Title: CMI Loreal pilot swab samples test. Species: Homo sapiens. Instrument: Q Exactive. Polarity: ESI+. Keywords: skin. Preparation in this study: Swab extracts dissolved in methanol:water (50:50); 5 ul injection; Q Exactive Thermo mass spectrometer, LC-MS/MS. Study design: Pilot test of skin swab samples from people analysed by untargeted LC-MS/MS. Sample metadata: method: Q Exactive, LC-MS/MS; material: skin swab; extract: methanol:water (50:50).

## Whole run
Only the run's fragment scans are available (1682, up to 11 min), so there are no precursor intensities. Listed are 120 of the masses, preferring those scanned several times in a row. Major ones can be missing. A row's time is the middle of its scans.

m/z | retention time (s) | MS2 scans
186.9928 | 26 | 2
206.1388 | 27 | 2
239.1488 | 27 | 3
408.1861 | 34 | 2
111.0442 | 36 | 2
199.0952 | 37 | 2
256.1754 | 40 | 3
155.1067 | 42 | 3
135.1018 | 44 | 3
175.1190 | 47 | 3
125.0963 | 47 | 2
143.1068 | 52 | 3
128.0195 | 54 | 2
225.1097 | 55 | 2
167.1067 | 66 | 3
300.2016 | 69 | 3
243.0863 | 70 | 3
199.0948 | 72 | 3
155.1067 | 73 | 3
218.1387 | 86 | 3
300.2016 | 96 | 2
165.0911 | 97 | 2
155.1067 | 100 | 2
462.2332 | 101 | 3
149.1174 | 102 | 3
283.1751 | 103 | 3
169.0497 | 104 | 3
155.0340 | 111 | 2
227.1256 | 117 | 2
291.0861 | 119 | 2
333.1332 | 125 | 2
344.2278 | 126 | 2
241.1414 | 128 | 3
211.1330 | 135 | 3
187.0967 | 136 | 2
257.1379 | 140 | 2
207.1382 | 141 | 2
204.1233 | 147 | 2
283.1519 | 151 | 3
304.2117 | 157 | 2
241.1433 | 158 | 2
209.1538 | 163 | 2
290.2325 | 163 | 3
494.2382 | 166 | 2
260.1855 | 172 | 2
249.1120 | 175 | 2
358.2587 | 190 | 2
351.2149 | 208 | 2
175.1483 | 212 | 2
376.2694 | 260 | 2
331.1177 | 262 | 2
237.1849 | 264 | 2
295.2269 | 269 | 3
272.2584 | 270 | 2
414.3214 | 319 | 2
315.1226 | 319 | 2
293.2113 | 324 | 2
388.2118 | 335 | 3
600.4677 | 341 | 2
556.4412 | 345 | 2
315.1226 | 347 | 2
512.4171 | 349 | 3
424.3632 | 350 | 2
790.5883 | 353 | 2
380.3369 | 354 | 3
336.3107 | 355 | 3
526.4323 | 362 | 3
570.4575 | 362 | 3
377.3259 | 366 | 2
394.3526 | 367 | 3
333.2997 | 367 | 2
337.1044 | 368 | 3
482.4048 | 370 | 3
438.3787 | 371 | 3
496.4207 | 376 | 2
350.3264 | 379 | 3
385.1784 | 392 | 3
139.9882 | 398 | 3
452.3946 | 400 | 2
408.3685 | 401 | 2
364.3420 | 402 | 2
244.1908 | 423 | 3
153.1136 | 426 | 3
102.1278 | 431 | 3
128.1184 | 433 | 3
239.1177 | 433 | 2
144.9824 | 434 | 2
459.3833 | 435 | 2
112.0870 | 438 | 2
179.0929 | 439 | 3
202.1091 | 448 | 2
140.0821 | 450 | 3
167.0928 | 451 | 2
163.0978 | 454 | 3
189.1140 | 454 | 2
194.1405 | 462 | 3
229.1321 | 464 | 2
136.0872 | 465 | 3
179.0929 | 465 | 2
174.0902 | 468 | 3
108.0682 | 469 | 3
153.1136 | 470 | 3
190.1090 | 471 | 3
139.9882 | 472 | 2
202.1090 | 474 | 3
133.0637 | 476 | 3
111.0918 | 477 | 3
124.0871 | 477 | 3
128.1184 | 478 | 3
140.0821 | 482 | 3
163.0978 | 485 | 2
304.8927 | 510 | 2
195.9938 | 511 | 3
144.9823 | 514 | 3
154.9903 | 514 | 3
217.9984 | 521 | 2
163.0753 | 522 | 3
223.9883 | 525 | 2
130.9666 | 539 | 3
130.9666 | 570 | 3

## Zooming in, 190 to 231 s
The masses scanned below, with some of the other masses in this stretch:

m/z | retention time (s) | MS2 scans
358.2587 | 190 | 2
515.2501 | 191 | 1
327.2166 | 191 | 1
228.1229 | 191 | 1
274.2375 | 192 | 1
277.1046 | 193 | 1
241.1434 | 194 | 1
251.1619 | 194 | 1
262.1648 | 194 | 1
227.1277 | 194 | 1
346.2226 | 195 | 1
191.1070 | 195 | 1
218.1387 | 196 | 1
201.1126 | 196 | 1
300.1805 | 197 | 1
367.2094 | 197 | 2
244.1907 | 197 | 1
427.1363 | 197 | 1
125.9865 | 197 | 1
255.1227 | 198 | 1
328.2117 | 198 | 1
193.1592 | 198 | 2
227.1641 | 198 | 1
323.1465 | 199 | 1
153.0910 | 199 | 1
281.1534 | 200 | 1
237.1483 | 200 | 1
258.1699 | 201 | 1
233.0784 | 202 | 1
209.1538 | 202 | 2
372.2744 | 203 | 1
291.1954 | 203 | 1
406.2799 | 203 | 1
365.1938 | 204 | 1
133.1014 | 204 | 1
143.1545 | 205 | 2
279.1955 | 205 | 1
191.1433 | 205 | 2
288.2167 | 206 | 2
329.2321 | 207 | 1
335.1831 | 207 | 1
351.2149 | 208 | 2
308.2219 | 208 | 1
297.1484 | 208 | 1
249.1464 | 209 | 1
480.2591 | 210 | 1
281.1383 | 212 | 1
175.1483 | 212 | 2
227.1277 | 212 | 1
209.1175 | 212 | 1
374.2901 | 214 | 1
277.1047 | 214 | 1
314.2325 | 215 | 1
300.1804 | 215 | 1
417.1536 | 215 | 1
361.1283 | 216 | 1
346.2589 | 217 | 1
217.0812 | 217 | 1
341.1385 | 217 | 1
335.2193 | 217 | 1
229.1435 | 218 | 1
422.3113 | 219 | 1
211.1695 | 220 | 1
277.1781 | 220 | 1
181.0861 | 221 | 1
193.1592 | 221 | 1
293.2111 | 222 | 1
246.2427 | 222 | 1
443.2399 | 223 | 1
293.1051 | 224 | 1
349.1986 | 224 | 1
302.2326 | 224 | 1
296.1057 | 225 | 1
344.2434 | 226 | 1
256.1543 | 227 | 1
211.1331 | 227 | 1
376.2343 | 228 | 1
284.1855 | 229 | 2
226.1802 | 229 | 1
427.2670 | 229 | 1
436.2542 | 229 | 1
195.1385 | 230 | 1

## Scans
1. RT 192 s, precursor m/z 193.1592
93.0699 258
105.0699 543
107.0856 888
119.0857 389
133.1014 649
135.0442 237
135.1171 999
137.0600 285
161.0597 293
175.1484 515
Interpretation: Ion formula C13H21O+; adduct and structure open. Confidence 1.00.
Annotated peaks: 93.0699 C7H9+; 105.0699 C8H9+ (C5H12O lost); 107.0856 C8H11+ (C5H10O lost); 119.0857 C9H11+ (C4H10O lost); 133.1014 C10H13+ (C3H8O lost); 135.1171 C10H15+ (C3H6O lost); 175.1484 C13H19+ (H2O lost)

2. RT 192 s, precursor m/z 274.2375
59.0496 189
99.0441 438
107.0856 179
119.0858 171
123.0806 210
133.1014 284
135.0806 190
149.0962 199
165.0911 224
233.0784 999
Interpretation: Low-mass fragments fit 59.0496 C3H7O+.

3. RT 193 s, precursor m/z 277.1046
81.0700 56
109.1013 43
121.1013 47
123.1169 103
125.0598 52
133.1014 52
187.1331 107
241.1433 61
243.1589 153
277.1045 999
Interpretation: Ion formula C13H18NaO5+; adduct and structure open. This ion alone may not settle the call. Confidence 0.94.
Annotated peaks: 81.0700 C6H9+; 109.1013 C8H13+; 121.1013 C9H13+; 123.1169 C9H15+; 125.0598 C7H9O2+; 133.1014 C10H13+; 277.1045 C13H18NaO5+ (precursor)

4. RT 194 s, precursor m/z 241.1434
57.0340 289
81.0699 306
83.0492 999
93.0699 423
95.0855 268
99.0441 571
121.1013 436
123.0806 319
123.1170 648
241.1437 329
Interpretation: Ion formula C13H21O4+; adduct and structure open. Confidence 0.93.
Annotated peaks: 57.0340 C3H5O+; 81.0699 C6H9+; 83.0492 C5H7O+; 93.0699 C7H9+; 95.0855 C7H11+; 99.0441 C5H7O2+; 121.1013 C9H13+; 123.0806 C8H11O+; 123.1170 C9H15+; 241.1437 C13H21O4+ (precursor)

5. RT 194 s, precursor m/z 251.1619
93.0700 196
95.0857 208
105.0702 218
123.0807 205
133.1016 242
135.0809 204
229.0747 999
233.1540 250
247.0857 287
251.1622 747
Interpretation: Low-mass fragments fit 95.0857 C7H11+.

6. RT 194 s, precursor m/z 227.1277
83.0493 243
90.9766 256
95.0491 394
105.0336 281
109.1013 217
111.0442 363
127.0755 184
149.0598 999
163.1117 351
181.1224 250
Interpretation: Ion formula C12H19O4+; adduct and structure open. Possibly formed in the source. Confidence 1.00.
Annotated peaks: 83.0493 C5H7O+; 95.0491 C6H7O+; 105.0336 C7H5O+; 109.1013 C8H13+; 111.0442 C6H7O2+; 127.0755 C7H11O2+; 149.0598 C9H9O2+; 163.1117 C11H15O+ (CH2O2 + H2O lost); 181.1224 C11H17O2+ (CH2O2 lost)

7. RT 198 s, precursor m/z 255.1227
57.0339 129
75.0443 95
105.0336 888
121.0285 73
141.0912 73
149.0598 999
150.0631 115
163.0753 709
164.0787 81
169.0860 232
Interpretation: [M+H]+ of C13H18O5; best candidate, uncertain: 2-[2-(2-hydroxyethoxy)ethoxy]ethyl benzoate, O=C(OCCOCCOCCO)c1ccccc1. Confidence 0.58.
Annotated peaks: 57.0339 C3H5O+; 75.0443 C3H7O2+; 105.0336 C7H5O+; 121.0285 C7H5O2+; 141.0912 C8H13O2+; 149.0598 C9H9O2+; 163.0753 C10H11O2+ (C3H8O3 lost); 169.0860 C9H13O3+ (C4H6O2 lost)
Possible structures for C13H18O5 [M+H]+ (probability): 2-[2-(2-hydroxyethoxy)ethoxy]ethyl benzoate, O=C(OCCOCCOCCO)c1ccccc1: 0.58; something else: 0.42

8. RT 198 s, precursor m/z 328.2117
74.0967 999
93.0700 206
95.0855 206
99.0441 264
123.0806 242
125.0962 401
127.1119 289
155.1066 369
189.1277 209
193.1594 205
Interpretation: Ion formula probably C17H30NO5+. This ion alone may not settle the call. Confidence 0.76.
Annotated peaks: 74.0967 C4H12N+; 93.0700 C7H9+; 95.0855 C7H11+; 99.0441 C5H7O2+; 123.0806 C8H11O+; 125.0962 C8H13O+; 127.1119 C8H15O+; 155.1066 C9H15O2+; 193.1594 C13H21O+

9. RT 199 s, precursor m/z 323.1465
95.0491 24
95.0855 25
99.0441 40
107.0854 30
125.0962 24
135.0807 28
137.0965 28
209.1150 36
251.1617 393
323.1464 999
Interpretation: Ion formula probably C15H24NaO6+. Confidence 0.80.
Annotated peaks: 95.0491 C6H7O+; 95.0855 C7H11+; 99.0441 C5H7O2+; 107.0854 C8H11+; 125.0962 C8H13O+; 135.0807 C9H11O+; 137.0965 C9H13O+; 209.1150 C10H18NaO3+; 251.1617 C13H24NaO3+ (C2O3 lost); 323.1464 C15H24NaO6+ (precursor)

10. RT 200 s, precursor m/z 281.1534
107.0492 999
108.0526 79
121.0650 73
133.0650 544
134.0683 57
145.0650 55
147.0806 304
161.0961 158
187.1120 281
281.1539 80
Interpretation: Ion formula C19H21O2+; adduct and structure open. Confidence 0.98.
Annotated peaks: 107.0492 C7H7O+; 121.0650 C8H9O+; 133.0650 C9H9O+; 145.0650 C10H9O+; 147.0806 C10H11O+; 161.0961 C11H13O+; 187.1120 C13H15O+ (C6H6O lost); 281.1539 C19H21O2+ (precursor)

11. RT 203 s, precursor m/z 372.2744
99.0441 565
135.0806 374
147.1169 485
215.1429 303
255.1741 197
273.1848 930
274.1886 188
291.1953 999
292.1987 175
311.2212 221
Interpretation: Likely formula C20H34O5 ([M+NH4]+, ion C20H38NO5+). Confidence 0.83.
Annotated peaks: 99.0441 C5H7O2+; 135.0806 C9H11O+; 147.1169 C11H15+; 255.1741 C18H23O+; 273.1848 C18H25O2+; 291.1953 C18H27O3+; 311.2212 C18H31O4+ (C2H7NO lost)

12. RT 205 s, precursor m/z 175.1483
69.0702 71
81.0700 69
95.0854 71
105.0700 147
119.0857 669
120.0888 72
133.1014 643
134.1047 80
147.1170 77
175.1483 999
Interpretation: Ion formula C13H19+; adduct and structure open. Confidence 1.00.
Annotated peaks: 69.0702 C5H9+; 81.0700 C6H9+ (C7H10 lost); 95.0854 C7H11+ (C6H8 lost); 105.0700 C8H9+ (C5H10 lost); 119.0857 C9H11+ (C4H8 lost); 133.1014 C10H13+ (C3H6 lost); 147.1170 C11H15+ (C2H4 lost); 175.1483 C13H19+ (precursor)
Possible structures for C13H20O [M+H-H2O]+ (probability): 2,5,5-trimethyl-1,3,6,7-tetrahydronaphthalen-2-ol, CC1(O)CC=C2C(=CCCC2(C)C)C1: 0.12; CC1=CC2=CC(O)CC(C)(C)C2CC1 (in silico): 0.03; something else: 0.85

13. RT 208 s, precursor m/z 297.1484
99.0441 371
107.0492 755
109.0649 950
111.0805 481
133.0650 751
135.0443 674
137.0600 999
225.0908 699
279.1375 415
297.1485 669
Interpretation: Ion formula C19H21O3+; adduct and structure open. A better scan would help confirm this. Confidence 0.95.
Annotated peaks: 99.0441 C5H7O2+; 107.0492 C7H7O+; 109.0649 C7H9O+; 111.0805 C7H11O+; 133.0650 C9H9O+; 135.0443 C8H7O2+; 137.0600 C8H9O2+; 225.0908 C15H13O2+ (C4H8O lost); 279.1375 C19H19O2+ (H2O lost); 297.1485 C19H21O3+ (precursor)

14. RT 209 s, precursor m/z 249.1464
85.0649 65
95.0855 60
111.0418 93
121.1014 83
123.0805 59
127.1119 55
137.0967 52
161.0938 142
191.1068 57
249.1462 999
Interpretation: Ion formula probably C13H22NaO3+. This ion alone may not settle the call. Confidence 0.65.
Annotated peaks: 85.0649 C5H9O+; 95.0855 C7H11+; 111.0418 C4H8NaO2+; 121.1014 C9H13+; 123.0805 C8H11O+; 127.1119 C8H15O+; 137.0967 C9H13O+; 161.0938 C9H14NaO+ (C4H8O2 lost); 249.1462 C13H22NaO3+ (precursor)

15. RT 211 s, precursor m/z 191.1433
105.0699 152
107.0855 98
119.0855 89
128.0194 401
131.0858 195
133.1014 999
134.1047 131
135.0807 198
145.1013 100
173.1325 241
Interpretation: Ion formula C13H19O+; adduct and structure open. Confidence 1.00.
Annotated peaks: 105.0699 C8H9+ (C5H10O lost); 107.0855 C8H11+ (C5H8O lost); 119.0855 C9H11+ (C4H8O lost); 131.0858 C10H11+ (C3H8O lost); 133.1014 C10H13+ (C3H6O lost); 135.0807 C9H11O+ (C4H8 lost); 145.1013 C11H13+ (C2H6O lost); 173.1325 C13H17+ (H2O lost)

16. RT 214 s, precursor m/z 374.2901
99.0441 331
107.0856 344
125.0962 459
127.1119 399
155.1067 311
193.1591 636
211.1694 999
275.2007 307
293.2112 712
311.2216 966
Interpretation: Tentative formulas, best first: C20H40NO5+, score 0.87. If C20H40NO5+: fragments: 311.2216 C18H31O4+, 293.2112 C18H29O3+, 275.2007 C18H27O2+, 211.1694 C13H23O2+, 193.1591 C13H21O+, 155.1067 C9H15O2+, 127.1119 C8H15O+, 125.0962 C8H13O+, 107.0856 C8H11+, 99.0441 C5H7O2+.

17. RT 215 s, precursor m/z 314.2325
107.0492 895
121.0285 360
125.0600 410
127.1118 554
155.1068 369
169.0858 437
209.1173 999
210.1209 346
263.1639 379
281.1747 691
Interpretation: Ion formula probably C17H32NO4+. This ion alone may not settle the call. Confidence 0.68.
Annotated peaks: 107.0492 C7H7O+; 121.0285 C7H5O2+; 125.0600 C7H9O2+; 127.1118 C8H15O+; 155.1068 C9H15O2+; 169.0858 C9H13O3+

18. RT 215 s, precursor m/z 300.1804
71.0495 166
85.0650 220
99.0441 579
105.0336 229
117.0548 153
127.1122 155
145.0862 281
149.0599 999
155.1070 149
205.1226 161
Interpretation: Ion formula C15H26NO5+; adduct and structure open. Confidence 1.00.
Annotated peaks: 71.0495 C4H7O+; 85.0650 C5H9O+; 99.0441 C5H7O2+; 105.0336 C7H5O+; 117.0548 C5H9O3+; 127.1122 C8H15O+; 145.0862 C7H13O3+; 149.0599 C9H9O2+; 155.1070 C9H15O2+; 205.1226 C13H17O2+

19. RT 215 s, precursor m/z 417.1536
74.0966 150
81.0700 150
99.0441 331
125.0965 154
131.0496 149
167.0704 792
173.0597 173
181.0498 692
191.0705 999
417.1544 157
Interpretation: Ion formula C22H25O8+; adduct and structure open. A better scan would help confirm this. Confidence 0.92.
Annotated peaks: 81.0700 C6H9+; 99.0441 C5H7O2+; 125.0965 C8H13O+; 131.0496 C9H7O+; 167.0704 C9H11O3+; 173.0597 C11H9O2+; 181.0498 C9H9O4+; 191.0705 C11H11O3+; 417.1544 C22H25O8+ (precursor)

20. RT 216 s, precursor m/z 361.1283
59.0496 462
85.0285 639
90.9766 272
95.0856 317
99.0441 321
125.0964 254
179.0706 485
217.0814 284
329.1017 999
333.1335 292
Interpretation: Ion formula probably C19H21O7+. Confidence 0.61.
Annotated peaks: 59.0496 C3H7O+; 85.0285 C4H5O2+; 95.0856 C7H11+; 99.0441 C5H7O2+; 125.0964 C8H13O+; 179.0706 C10H11O3+; 329.1017 C18H17O6+ (CH4O lost); 333.1335 C18H21O6+ (CO lost)

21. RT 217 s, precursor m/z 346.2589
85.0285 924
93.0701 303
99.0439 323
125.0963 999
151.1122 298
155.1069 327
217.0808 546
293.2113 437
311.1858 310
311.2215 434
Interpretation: Likely formula C18H32O5 ([M+NH4]+, ion C18H36NO5+). Confidence 0.85.
Annotated peaks: 85.0285 C4H5O2+; 93.0701 C7H9+; 99.0439 C5H7O2+; 125.0963 C8H13O+; 151.1122 C10H15O+; 155.1069 C9H15O2+; 293.2113 C18H29O3+ (2 H2O + NH3 lost); 311.2215 C18H31O4+ (H2O + NH3 lost)

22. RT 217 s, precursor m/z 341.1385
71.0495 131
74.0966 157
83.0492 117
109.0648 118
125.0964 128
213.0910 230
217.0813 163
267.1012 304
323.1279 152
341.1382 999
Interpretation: Ion formula probably C20H21O5+. Confidence 0.87.
Annotated peaks: 71.0495 C4H7O+; 83.0492 C5H7O+; 109.0648 C7H9O+; 125.0964 C8H13O+; 213.0910 C14H13O2+; 267.1012 C17H15O3+ (C3H6O2 lost); 323.1279 C20H19O4+ (H2O lost); 341.1382 C20H21O5+ (precursor)

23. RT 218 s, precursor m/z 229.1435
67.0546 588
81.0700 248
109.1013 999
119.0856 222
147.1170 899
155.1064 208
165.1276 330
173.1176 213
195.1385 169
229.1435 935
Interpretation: Ion formula C12H21O4+; adduct and structure open. Confidence 1.00.
Annotated peaks: 67.0546 C5H7+; 81.0700 C6H9+; 109.1013 C8H13+; 119.0856 C9H11+; 147.1170 C11H15+; 155.1064 C9H15O2+ (C3H6O2 lost); 165.1276 C11H17O+ (CH2O2 + H2O lost); 173.1176 C9H17O3+ (C3H4O lost); 229.1435 C12H21O4+ (precursor)

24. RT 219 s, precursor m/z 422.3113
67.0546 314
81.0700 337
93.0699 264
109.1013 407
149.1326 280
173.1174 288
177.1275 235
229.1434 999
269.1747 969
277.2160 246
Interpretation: Probably MG 18:1;O3, C21H40O7, as [M+NH4]+. Confidence 0.73.
Annotated peaks: 67.0546 C5H7+; 81.0700 C6H9+; 93.0699 C7H9+; 109.1013 C8H13+; 149.1326 C11H17+; 173.1174 C9H17O3+; 177.1275 C12H17O+; 229.1434 C12H21O4+; 277.2160 C18H29O2+

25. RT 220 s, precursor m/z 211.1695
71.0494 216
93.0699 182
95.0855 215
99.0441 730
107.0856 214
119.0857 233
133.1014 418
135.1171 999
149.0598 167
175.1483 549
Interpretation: Likely formula C13H22O2 ([M+H]+, ion C13H23O2+). Confidence 0.98.
Annotated peaks: 71.0494 C4H7O+; 93.0699 C7H9+; 95.0855 C7H11+; 99.0441 C5H7O2+; 107.0856 C8H11+; 133.1014 C10H13+; 135.1171 C10H15+ (C3H8O2 lost); 175.1483 C13H19+ (2 H2O lost)

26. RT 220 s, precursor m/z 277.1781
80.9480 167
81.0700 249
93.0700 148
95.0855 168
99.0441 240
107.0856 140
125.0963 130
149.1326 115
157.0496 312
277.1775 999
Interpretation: Ion formula probably C15H26NaO3+. Confidence 0.59.
Annotated peaks: 81.0700 C6H9+; 93.0700 C7H9+; 95.0855 C7H11+; 99.0441 C5H7O2+; 107.0856 C8H11+; 125.0963 C8H13O+; 149.1326 C11H17+; 277.1775 C15H26NaO3+ (precursor)

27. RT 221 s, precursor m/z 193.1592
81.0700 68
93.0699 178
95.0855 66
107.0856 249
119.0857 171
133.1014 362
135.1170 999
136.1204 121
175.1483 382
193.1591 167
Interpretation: Elutes with scan 25, and the two masses fit one molecule, C13H22O2, as [M+H]+ there and [M+H-H2O]+ here. So this ion is probably C13H21O+.
Annotated peaks: 81.0700 C6H9+; 93.0699 C7H9+; 95.0855 C7H11+ (C6H10O lost); 107.0856 C8H11+ (C5H10O lost); 119.0857 C9H11+ (C4H10O lost); 133.1014 C10H13+ (C3H8O lost); 135.1170 C10H15+ (C3H6O lost); 175.1483 C13H19+ (H2O lost); 193.1591 C13H21O+ (precursor)

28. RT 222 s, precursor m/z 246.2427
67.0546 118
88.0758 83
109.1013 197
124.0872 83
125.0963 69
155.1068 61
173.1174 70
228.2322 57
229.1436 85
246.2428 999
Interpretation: Ion formula C14H32NO2+; adduct and structure open. A better scan would help confirm this. Confidence 0.94.
Annotated peaks: 67.0546 C5H7+; 109.1013 C8H13+; 125.0963 C8H13O+; 228.2322 C14H30NO+ (H2O lost); 246.2428 C14H32NO2+ (precursor)

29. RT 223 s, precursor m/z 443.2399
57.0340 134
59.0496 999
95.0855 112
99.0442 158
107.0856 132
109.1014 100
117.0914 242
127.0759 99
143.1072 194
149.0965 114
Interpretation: Elutes with scan 24, and together they fit one molecule, C21H40O7, as [M+NH4]+ there and [M+K]+ here. Without that clue: Ion formula probably C24H36NaO6+. The call may need more than this one scan. Confidence 0.59.
Annotated peaks: 57.0340 C3H5O+; 59.0496 C3H7O+; 95.0855 C7H11+; 99.0442 C5H7O2+; 107.0856 C8H11+; 109.1014 C8H13+; 117.0914 C6H13O2+; 127.0759 C7H11O2+; 143.1072 C8H15O2+; 149.0965 C10H13O+

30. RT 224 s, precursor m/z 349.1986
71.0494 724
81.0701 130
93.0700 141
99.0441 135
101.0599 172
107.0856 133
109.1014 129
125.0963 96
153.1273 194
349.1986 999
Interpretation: Likely formula C18H30O5 ([M+Na]+, ion C18H30NaO5+). This ion alone may not settle the call. Confidence 0.82.
Annotated peaks: 71.0494 C4H7O+; 81.0701 C6H9+; 93.0700 C7H9+; 99.0441 C5H7O2+; 101.0599 C5H9O2+; 107.0856 C8H11+; 109.1014 C8H13+; 125.0963 C8H13O+; 153.1273 C10H17O+; 349.1986 C18H30NaO5+ (precursor)

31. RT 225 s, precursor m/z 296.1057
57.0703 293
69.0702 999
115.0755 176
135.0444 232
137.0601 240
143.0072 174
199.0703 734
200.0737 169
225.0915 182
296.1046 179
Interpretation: Low-mass fragments fit 137.0601 C8H9O2+, 115.0755 C6H11O2+, 69.0702 C5H9+, 57.0703 C4H9+.

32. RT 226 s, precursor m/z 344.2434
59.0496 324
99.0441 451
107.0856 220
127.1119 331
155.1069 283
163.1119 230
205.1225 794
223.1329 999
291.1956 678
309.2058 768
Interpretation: Elutes with scan 30, and the two masses fit one molecule, C18H30O5, as [M+Na]+ there and [M+NH4]+ here. So this ion is probably C18H34NO5+.
Annotated peaks: 59.0496 C3H7O+; 99.0441 C5H7O2+; 107.0856 C8H11+; 127.1119 C8H15O+; 155.1069 C9H15O2+; 163.1119 C11H15O+; 291.1956 C18H27O3+ (2 H2O + NH3 lost); 309.2058 C18H29O4+ (H2O + NH3 lost)

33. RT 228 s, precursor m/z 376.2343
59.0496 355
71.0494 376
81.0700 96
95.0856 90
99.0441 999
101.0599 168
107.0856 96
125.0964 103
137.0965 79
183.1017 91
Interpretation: Likely formula C18H30O7 ([M+NH4]+, ion C18H34NO7+). Confidence 0.84.
Annotated peaks: 59.0496 C3H7O+; 71.0494 C4H7O+; 81.0700 C6H9+; 95.0856 C7H11+; 99.0441 C5H7O2+; 101.0599 C5H9O2+; 107.0856 C8H11+; 125.0964 C8H13O+; 137.0965 C9H13O+; 183.1017 C10H15O3+

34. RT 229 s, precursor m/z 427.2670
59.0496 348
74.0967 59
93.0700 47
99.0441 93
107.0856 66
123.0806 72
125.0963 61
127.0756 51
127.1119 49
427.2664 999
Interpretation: Ion formula probably C21H40NaO7+. This ion alone may not settle the call. Confidence 0.56.
Annotated peaks: 59.0496 C3H7O+; 93.0700 C7H9+; 99.0441 C5H7O2+; 107.0856 C8H11+; 123.0806 C8H11O+; 125.0963 C8H13O+; 127.0756 C7H11O2+; 127.1119 C8H15O+; 427.2664 C21H40NaO7+ (precursor)

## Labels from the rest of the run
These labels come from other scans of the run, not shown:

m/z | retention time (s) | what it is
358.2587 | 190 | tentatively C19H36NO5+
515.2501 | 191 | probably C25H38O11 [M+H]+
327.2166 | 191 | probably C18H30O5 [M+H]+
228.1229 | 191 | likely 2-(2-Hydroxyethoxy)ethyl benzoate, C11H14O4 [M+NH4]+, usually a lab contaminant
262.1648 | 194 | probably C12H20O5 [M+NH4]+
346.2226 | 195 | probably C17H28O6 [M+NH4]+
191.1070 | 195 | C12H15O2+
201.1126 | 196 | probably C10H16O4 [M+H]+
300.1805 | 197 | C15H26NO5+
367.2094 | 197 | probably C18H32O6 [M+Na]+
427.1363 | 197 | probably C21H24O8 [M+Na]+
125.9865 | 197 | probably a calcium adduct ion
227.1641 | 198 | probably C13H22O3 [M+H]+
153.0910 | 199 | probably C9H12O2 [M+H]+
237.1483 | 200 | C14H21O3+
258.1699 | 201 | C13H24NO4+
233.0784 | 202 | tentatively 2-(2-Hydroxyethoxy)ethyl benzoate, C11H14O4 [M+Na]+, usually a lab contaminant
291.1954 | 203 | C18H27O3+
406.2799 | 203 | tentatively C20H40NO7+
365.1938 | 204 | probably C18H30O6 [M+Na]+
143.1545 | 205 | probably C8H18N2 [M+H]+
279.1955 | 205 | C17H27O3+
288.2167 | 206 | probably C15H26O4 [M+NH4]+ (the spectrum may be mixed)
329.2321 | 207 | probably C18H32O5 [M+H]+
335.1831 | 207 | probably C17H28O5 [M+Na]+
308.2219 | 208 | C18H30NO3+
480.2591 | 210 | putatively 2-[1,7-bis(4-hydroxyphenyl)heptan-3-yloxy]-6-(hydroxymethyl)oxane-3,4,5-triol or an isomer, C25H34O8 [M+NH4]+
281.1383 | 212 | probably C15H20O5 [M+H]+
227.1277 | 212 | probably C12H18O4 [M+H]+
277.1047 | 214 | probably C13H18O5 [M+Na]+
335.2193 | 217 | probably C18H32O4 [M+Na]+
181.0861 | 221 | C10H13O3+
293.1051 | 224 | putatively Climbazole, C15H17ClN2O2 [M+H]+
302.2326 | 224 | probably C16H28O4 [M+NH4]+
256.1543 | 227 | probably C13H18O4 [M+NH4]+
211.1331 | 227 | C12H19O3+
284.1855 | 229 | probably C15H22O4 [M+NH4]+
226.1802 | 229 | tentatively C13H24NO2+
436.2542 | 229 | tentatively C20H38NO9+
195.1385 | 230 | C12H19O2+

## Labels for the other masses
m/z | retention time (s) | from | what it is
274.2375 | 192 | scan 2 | unassigned
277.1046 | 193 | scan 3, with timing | probably [M+Na]+ of the molecule that gives 255.1227 (tentatively 2-[2-(2-hydroxyethoxy)ethoxy]ethyl benzoate), usually a lab contaminant
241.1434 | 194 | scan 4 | C13H21O4+
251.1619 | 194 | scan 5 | unassigned
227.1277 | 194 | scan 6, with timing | probably [M+H-H2O]+ of the molecule that gives 262.1648 (C12H20O5)
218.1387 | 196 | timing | probably [M+NH4]+ of the molecule that gives 201.1126 (C10H16O4)
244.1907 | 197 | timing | probably [M+NH4]+ of the molecule that gives 227.1641 (C13H22O3)
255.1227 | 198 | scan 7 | tentatively 2-[2-(2-hydroxyethoxy)ethoxy]ethyl benzoate, C13H18O5 [M+H]+, usually a lab contaminant
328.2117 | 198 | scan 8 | tentatively C17H30NO5+
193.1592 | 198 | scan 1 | C13H21O+
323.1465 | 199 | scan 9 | tentatively C15H24NaO6+
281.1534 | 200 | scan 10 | C19H21O2+
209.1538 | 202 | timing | probably [M+H-H2O]+ of the molecule that gives 227.1641 (C13H22O3)
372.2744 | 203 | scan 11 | probably C20H34O5 [M+NH4]+
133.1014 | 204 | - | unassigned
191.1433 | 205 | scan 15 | C13H19O+
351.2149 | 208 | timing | probably [M+Na]+ of the molecule that gives 329.2321 (C18H32O5)
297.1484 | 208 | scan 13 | probably C19H21O3+
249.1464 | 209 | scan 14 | tentatively C13H22NaO3+
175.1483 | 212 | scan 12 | C13H19+
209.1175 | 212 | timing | probably [M+H-H2O]+ of the molecule that gives 227.1277 (C12H18O4)
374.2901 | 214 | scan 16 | unassigned
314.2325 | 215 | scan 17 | tentatively C17H32NO4+
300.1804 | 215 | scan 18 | C15H26NO5+
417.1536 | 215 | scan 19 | probably C22H25O8+
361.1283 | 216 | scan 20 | tentatively C19H21O7+
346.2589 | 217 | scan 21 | probably C18H32O5 [M+NH4]+
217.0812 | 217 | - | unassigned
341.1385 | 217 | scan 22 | tentatively C20H21O5+
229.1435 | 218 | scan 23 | C12H21O4+
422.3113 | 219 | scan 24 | likely MG 18:1;O3, C21H40O7 [M+NH4]+
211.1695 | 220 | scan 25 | probably C13H22O2 [M+H]+
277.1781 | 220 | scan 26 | tentatively C15H26NaO3+
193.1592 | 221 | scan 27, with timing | probably [M+H-H2O]+ of the molecule that gives 211.1695 (C13H22O2)
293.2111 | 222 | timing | probably [M+H-2H2O]+ of the molecule that gives 346.2589 (C18H32O5)
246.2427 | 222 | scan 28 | probably C14H32NO2+
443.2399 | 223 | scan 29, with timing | tentatively C24H36NaO6+, though it may just be [M+K]+ of the molecule that gives 422.3113 (likely MG 18:1;O3)
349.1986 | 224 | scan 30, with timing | probably [M+Na]+ of the molecule that gives 344.2434 (C18H30O5)
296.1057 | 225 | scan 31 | unassigned
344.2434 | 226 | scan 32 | probably C18H30O5 [M+NH4]+
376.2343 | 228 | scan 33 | probably C18H30O7 [M+NH4]+
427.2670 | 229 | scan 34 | tentatively C21H40NaO7+

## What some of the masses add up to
- At 194 s, 2 masses probably come from one molecule, C12H20O5: 262.1648 [M+NH4]+ and 227.1277 [M+H-H2O]+.
- At 196 s, 2 masses probably come from one molecule, C10H16O4: 201.1126 [M+H]+ and 218.1387 [M+NH4]+.
- At 198 s, 2 masses probably come from one molecule, tentatively 2-[2-(2-hydroxyethoxy)ethoxy]ethyl benzoate (C13H18O5), usually a lab contaminant: 255.1227 [M+H]+ and 277.1046 [M+Na]+.
- At 198 s, 3 masses probably come from one molecule, C13H22O3: 227.1641 [M+H]+, 244.1907 [M+NH4]+ and 209.1538 [M+H-H2O]+.
- At 207 s, 2 masses probably come from one molecule, C18H32O5: 329.2321 [M+H]+ and 351.2149 [M+Na]+.
- At 212 s, 2 masses probably come from one molecule, C12H18O4: 227.1277 [M+H]+ and 209.1175 [M+H-H2O]+.
- At 217 s, 2 masses probably come from one molecule, C18H32O5: 346.2589 [M+NH4]+ and 293.2111 [M+H-2H2O]+.
- At 220 s, 2 masses probably come from one molecule, C13H22O2: 211.1695 [M+H]+ and 193.1592 [M+H-H2O]+.
- At 226 s, 2 masses probably come from one molecule, C18H30O5: 344.2434 [M+NH4]+ and 349.1986 [M+Na]+.